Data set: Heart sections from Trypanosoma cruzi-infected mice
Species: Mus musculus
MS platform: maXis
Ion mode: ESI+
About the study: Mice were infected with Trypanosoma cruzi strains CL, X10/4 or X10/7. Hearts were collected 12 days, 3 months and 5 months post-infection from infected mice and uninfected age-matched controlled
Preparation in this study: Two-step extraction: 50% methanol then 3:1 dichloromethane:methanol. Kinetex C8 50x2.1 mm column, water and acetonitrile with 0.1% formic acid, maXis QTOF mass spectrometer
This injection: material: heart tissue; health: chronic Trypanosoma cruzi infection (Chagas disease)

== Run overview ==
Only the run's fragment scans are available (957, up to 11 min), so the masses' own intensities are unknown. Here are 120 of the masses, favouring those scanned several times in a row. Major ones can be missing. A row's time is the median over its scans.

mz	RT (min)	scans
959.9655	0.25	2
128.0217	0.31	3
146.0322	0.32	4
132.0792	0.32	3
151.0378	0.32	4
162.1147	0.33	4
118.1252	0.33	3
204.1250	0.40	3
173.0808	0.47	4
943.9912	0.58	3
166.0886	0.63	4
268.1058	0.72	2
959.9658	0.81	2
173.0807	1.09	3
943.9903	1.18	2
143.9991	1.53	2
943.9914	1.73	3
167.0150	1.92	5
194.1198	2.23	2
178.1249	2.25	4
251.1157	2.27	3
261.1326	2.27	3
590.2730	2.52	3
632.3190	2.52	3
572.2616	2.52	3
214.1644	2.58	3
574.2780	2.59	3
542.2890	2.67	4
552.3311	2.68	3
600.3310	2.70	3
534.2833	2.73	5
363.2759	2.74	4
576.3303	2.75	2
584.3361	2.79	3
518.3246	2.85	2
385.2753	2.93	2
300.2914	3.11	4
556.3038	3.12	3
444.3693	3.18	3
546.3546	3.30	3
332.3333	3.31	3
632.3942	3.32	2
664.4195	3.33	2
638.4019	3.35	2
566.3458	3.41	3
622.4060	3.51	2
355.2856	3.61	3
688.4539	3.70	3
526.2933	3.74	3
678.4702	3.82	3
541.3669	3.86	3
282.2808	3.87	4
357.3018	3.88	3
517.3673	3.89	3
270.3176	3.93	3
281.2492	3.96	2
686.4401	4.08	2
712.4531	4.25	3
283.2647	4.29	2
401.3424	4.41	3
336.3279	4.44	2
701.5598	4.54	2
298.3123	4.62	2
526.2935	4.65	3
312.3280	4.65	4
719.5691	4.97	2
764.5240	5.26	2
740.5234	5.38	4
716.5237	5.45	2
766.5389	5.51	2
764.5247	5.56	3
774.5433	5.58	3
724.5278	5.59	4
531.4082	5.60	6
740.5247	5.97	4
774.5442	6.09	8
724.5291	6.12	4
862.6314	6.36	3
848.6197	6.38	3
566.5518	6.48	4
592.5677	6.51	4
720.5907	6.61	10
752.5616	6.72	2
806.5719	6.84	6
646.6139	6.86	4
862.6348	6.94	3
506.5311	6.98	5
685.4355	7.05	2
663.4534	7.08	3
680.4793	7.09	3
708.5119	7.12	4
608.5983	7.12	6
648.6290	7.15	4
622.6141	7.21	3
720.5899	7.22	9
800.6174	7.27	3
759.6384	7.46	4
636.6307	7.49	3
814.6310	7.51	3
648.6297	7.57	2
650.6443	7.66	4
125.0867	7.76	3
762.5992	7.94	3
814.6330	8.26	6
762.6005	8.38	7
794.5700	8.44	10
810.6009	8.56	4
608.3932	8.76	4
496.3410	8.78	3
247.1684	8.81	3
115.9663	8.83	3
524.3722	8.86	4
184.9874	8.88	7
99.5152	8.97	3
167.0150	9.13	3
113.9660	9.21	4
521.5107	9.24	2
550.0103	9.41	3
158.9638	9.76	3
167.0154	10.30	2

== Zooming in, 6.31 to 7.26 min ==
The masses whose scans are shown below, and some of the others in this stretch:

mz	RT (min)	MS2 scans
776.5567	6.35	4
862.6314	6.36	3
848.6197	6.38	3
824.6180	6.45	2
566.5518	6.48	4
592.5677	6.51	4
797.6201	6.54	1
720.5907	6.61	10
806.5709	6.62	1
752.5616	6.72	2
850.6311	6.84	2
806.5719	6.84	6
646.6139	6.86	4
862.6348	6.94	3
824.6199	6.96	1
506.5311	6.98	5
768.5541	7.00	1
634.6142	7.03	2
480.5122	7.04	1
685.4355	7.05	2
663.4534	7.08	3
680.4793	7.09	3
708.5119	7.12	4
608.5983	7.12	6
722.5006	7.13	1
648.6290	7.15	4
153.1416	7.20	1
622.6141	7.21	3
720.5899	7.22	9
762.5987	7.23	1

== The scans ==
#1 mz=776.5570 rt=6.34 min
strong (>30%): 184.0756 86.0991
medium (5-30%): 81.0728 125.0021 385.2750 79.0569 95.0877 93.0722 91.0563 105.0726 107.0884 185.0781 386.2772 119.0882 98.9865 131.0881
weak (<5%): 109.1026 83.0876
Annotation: The ion is C45H79NO7P+. A better scan would help confirm this. Some main peaks are unassigned, so the spectrum may be mixed.

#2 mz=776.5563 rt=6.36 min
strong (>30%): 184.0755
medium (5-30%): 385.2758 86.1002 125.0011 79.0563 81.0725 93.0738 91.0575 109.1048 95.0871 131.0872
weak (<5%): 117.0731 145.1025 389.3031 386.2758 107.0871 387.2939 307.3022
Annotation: The ion is C45H79NO7P+. (p = 0.96). Class: Glycerophospholipids. A better scan would help confirm this.
Peak formulas, by exact mass: m/z 385.2758 C25H37O3+ | m/z 389.3031 C25H41O3+

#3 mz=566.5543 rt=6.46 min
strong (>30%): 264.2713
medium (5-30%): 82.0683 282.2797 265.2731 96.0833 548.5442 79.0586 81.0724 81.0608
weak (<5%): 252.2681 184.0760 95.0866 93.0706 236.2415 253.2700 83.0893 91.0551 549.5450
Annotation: Ion formula probably C36H72NO3+. A better scan would help confirm this. Some main peaks are unassigned, so the spectrum may be mixed.

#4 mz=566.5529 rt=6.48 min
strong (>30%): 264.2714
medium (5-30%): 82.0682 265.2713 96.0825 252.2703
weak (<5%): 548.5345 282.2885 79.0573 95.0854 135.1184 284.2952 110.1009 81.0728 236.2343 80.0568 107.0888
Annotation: The ion is C36H72NO3+. A better scan would help confirm this. Some main peaks are unassigned, so the spectrum may be mixed.

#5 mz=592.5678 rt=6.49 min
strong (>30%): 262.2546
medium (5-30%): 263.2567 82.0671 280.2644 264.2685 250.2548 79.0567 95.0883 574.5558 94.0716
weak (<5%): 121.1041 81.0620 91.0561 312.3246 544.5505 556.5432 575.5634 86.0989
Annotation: C38H74NO3+; most likely C38H73NO3 as [M+H]+. No structure assigned. A better scan would help confirm this. (p = 0.92).
Peak formulas, by exact mass: m/z 262.2546 C18H32N+ | m/z 264.2685 C18H34N+ | m/z 280.2644 C18H34NO+ | m/z 574.5558 C38H72NO2+ loss of H2O

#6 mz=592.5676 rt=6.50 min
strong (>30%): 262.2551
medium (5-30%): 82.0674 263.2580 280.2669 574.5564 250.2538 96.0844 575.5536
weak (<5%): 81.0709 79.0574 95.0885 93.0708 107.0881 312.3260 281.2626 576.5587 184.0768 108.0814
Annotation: The ion is C38H74NO3+. A better scan would help confirm this.

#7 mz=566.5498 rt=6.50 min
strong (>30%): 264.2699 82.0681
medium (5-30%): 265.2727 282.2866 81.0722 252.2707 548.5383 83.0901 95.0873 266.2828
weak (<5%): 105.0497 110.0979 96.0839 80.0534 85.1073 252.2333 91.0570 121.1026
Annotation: Tentatively the lipid Cer 36:1;O2 (C36H71NO3, [M+H]+). A better scan would help confirm this. (p = 0.69).
Peak formulas, by exact mass: m/z 264.2699 C18H34N+ | m/z 548.5383 C36H70NO2+ loss of H2O

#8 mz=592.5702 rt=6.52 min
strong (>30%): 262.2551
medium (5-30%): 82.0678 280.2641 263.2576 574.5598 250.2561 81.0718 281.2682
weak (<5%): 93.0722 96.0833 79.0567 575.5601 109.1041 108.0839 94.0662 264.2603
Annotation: The ion is C38H74NO3+. A better scan would help confirm this.

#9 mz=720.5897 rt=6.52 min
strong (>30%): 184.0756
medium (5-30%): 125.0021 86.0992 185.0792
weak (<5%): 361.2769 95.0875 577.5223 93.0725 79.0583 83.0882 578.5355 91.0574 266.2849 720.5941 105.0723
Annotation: Likely the lipid PC O-32:0 (C40H82NO7P, [M+H]+). A better scan would help confirm this. (p = 0.75)

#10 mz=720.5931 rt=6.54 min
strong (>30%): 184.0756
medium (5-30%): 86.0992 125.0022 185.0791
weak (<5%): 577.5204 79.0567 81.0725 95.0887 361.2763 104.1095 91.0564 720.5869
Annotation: Tentatively the lipid PC O-32:0 (C40H82NO7P, [M+H]+). A better scan would help confirm this. (p = 0.69).
Peak formulas, by exact mass: m/z 577.5204 C37H69O4+ | m/z 720.5869 precursor

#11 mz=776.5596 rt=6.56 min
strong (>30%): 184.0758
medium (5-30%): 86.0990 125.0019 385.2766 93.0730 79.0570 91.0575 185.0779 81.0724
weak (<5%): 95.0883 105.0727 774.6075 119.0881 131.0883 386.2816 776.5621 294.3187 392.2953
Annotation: The ion is C45H79NO7P+. (p = 0.90) Class: Glycerophospholipids. A better scan would help confirm this.

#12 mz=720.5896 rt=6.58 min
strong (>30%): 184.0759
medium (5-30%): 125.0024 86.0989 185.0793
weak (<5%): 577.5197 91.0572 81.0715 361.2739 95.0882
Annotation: The ion is C40H83NO7P+. (p = 0.96) Class: Glycerophospholipids. A better scan would help confirm this.

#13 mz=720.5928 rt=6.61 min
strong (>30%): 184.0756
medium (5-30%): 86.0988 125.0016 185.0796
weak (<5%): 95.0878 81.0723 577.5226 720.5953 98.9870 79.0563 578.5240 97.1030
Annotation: C40H83NO7P+; most likely C40H82NO7P as [M+H]+. No structure assigned. (p = 0.85) Class: Glycerophospholipids. A better scan would help confirm this.

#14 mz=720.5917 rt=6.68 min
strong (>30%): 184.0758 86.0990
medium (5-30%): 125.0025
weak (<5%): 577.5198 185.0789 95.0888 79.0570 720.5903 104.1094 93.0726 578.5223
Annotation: C40H83NO7P+; most likely C40H82NO7P as [M+H]+. No structure assigned. (p = 0.87). Class: Glycerophospholipids. A better scan would help confirm this.
Peak formulas, by exact mass: m/z 577.5198 C37H69O4+ | m/z 720.5903 precursor

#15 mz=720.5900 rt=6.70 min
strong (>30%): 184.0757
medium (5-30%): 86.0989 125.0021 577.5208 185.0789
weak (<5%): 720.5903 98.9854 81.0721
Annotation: C40H83NO7P+; most likely C40H82NO7P as [M+H]+. No structure assigned. (p = 0.87). Class: Glycerophospholipids. A better scan would help confirm this.
Peak formulas, by exact mass: m/z 577.5208 C37H69O4+ | m/z 720.5903 precursor

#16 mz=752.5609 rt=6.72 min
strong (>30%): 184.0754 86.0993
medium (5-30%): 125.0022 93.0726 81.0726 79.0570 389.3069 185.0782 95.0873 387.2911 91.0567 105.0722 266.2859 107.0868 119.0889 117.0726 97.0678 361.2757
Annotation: Ion formula probably C43H79NO7P+.
Peak formulas, by exact mass: m/z 266.2859 C18H36N+ | m/z 361.2757 C23H37O3+ | m/z 387.2911 C25H39O3+ | m/z 389.3069 C25H41O3+

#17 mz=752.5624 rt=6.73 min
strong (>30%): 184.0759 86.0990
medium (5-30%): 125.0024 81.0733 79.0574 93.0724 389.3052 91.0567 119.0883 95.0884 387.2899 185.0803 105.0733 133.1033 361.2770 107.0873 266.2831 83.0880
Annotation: The ion is C43H79NO7P+. A better scan would help confirm this.

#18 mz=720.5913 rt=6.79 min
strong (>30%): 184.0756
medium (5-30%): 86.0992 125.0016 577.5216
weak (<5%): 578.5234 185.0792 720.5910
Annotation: C40H83NO7P+; most likely C40H82NO7P as [M+H]+. No structure assigned. (p = 0.87). Class: Glycerophospholipids. A better scan would help confirm this.
Peak formulas, by exact mass: m/z 577.5216 C37H69O4+ | m/z 720.5910 precursor

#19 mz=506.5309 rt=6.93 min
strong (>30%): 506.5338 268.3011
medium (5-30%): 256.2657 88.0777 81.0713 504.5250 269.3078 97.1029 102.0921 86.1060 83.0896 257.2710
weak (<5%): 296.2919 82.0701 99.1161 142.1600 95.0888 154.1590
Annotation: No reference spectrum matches. Formula: undetermined. Small ions: 154.1590 C10H20N+, 142.1600 C9H20N+, 102.0921 C5H12NO+, 99.1161 C7H15+.

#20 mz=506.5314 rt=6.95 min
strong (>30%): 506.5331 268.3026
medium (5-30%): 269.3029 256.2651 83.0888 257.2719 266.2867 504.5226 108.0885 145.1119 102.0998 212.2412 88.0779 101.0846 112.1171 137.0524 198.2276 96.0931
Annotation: Ion formula probably C34H68NO+.

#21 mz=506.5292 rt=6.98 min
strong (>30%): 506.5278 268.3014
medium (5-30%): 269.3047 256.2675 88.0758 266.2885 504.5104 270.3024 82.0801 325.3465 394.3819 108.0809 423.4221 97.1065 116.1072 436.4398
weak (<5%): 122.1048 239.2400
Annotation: C34H68NO+; most likely C34H67NO as [M+H]+. No structure assigned.

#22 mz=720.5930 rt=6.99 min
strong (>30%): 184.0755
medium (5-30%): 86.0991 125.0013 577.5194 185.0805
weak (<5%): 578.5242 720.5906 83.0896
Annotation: C40H83NO7P+; most likely C40H82NO7P as [M+H]+. No structure assigned. (p = 0.89). Class: Glycerophospholipids. A better scan would help confirm this.
Peak formulas, by exact mass: m/z 577.5194 C37H69O4+ | m/z 720.5906 precursor

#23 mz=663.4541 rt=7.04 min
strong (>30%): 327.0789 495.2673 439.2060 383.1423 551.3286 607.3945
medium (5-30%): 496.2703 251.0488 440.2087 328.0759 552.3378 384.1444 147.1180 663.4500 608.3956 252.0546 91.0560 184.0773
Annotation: Formula C42H63O4P, ion [M+H]+. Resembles Tris(2,4-di-tert-butylphenyl)phosphate (CC(C)(C)c1ccc(OP(=O)(Oc2ccc(C(C)(C)C)cc2C(C)(C)C)Oc2ccc(C(C)(C)C)cc2C(C)(C)C)c(C(C)(C)C)c1) but not peak for peak; possibly an isomer. Class: Organic acids and derivatives > Organic phosphoric acids and derivatives.
Peak formulas, by exact mass: m/z 383.1423 C22H24O4P+ | m/z 439.2060 C26H32O4P+ | m/z 495.2673 C30H40O4P+ | m/z 551.3286 C34H48O4P+ | m/z 552.3378 C34H49O4P+• | m/z 607.3945 C38H56O4P+ loss of C4H8 | m/z 663.4500 precursor

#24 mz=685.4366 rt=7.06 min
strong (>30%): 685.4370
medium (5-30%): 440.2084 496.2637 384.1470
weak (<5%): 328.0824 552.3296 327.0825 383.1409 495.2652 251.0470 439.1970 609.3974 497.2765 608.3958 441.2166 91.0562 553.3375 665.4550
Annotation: Appears at about the same time as scan 23, and the two masses fit one molecule, C42H63O4P, as [M+H]+ there and [M+Na]+ here. That would make the ion C42H63NaO4P+.

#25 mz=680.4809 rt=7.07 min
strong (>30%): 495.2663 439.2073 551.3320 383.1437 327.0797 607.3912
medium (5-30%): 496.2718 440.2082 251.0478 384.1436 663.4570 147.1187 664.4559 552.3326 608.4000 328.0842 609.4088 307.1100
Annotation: Appears at about the same time as scan 23, and the two masses fit one molecule, C42H63O4P, as [M+H]+ there and [M+NH4]+ here. [M+NH4]+ of C42H63O4P, probably Tris(2,4-di-tert-butylphenyl)phosphate, CC(C)(C)c1ccc(OP(=O)(Oc2ccc(C(C)(C)C)cc2C(C)(C)C)Oc2ccc(C(C)(C)C)cc2C(C)(C)C)c(C(C)(C)C)c1.

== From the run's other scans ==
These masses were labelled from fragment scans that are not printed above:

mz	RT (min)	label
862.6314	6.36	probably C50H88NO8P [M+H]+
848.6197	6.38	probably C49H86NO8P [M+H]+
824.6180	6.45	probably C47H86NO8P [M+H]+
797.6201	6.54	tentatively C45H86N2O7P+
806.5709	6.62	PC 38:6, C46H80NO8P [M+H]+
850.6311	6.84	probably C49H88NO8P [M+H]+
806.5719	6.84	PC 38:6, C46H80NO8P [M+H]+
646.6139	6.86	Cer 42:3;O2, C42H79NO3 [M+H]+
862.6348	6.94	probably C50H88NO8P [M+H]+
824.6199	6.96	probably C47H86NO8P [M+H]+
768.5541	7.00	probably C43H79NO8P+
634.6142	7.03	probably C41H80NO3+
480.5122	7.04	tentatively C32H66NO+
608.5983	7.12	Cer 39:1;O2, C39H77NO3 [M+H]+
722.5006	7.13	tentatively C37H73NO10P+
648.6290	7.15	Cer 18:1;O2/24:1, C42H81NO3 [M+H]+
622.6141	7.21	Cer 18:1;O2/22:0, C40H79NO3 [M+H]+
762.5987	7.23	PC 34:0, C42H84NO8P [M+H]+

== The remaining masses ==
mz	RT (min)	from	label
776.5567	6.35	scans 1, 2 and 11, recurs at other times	probably C45H79NO7P+ (the spectrum may be mixed) (perhaps background, or a peak's tail)
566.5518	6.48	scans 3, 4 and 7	tentatively Cer 36:1;O2, C36H71NO3 [M+H]+
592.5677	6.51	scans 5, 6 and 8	probably C38H73NO3 [M+H]+
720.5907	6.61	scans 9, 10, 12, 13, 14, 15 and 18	likely PC O-32:0, C40H82NO7P [M+H]+
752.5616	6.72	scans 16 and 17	tentatively C43H79NO7P+
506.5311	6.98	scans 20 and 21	probably C34H67NO [M+H]+
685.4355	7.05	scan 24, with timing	probably [M+Na]+ of the molecule that gives 680.4793 (likely Tris(2,4-di-tert-butylphenyl)phosphate), usually a lab contaminant
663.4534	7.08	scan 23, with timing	probably [M+H]+ of the molecule that gives 680.4793 (likely Tris(2,4-di-tert-butylphenyl)phosphate), usually a lab contaminant
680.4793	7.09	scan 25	likely Tris(2,4-di-tert-butylphenyl)phosphate, C42H63O4P [M+NH4]+, usually a lab contaminant
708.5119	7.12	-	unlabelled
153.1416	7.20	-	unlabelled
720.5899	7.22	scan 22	probably C40H82NO7P [M+H]+

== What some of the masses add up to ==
- At 7.09 min, 3 masses probably come from one molecule, likely Tris(2,4-di-tert-butylphenyl)phosphate (C42H63O4P), usually a lab contaminant: 680.4793 [M+NH4]+, 663.4534 [M+H]+ and 685.4355 [M+Na]+.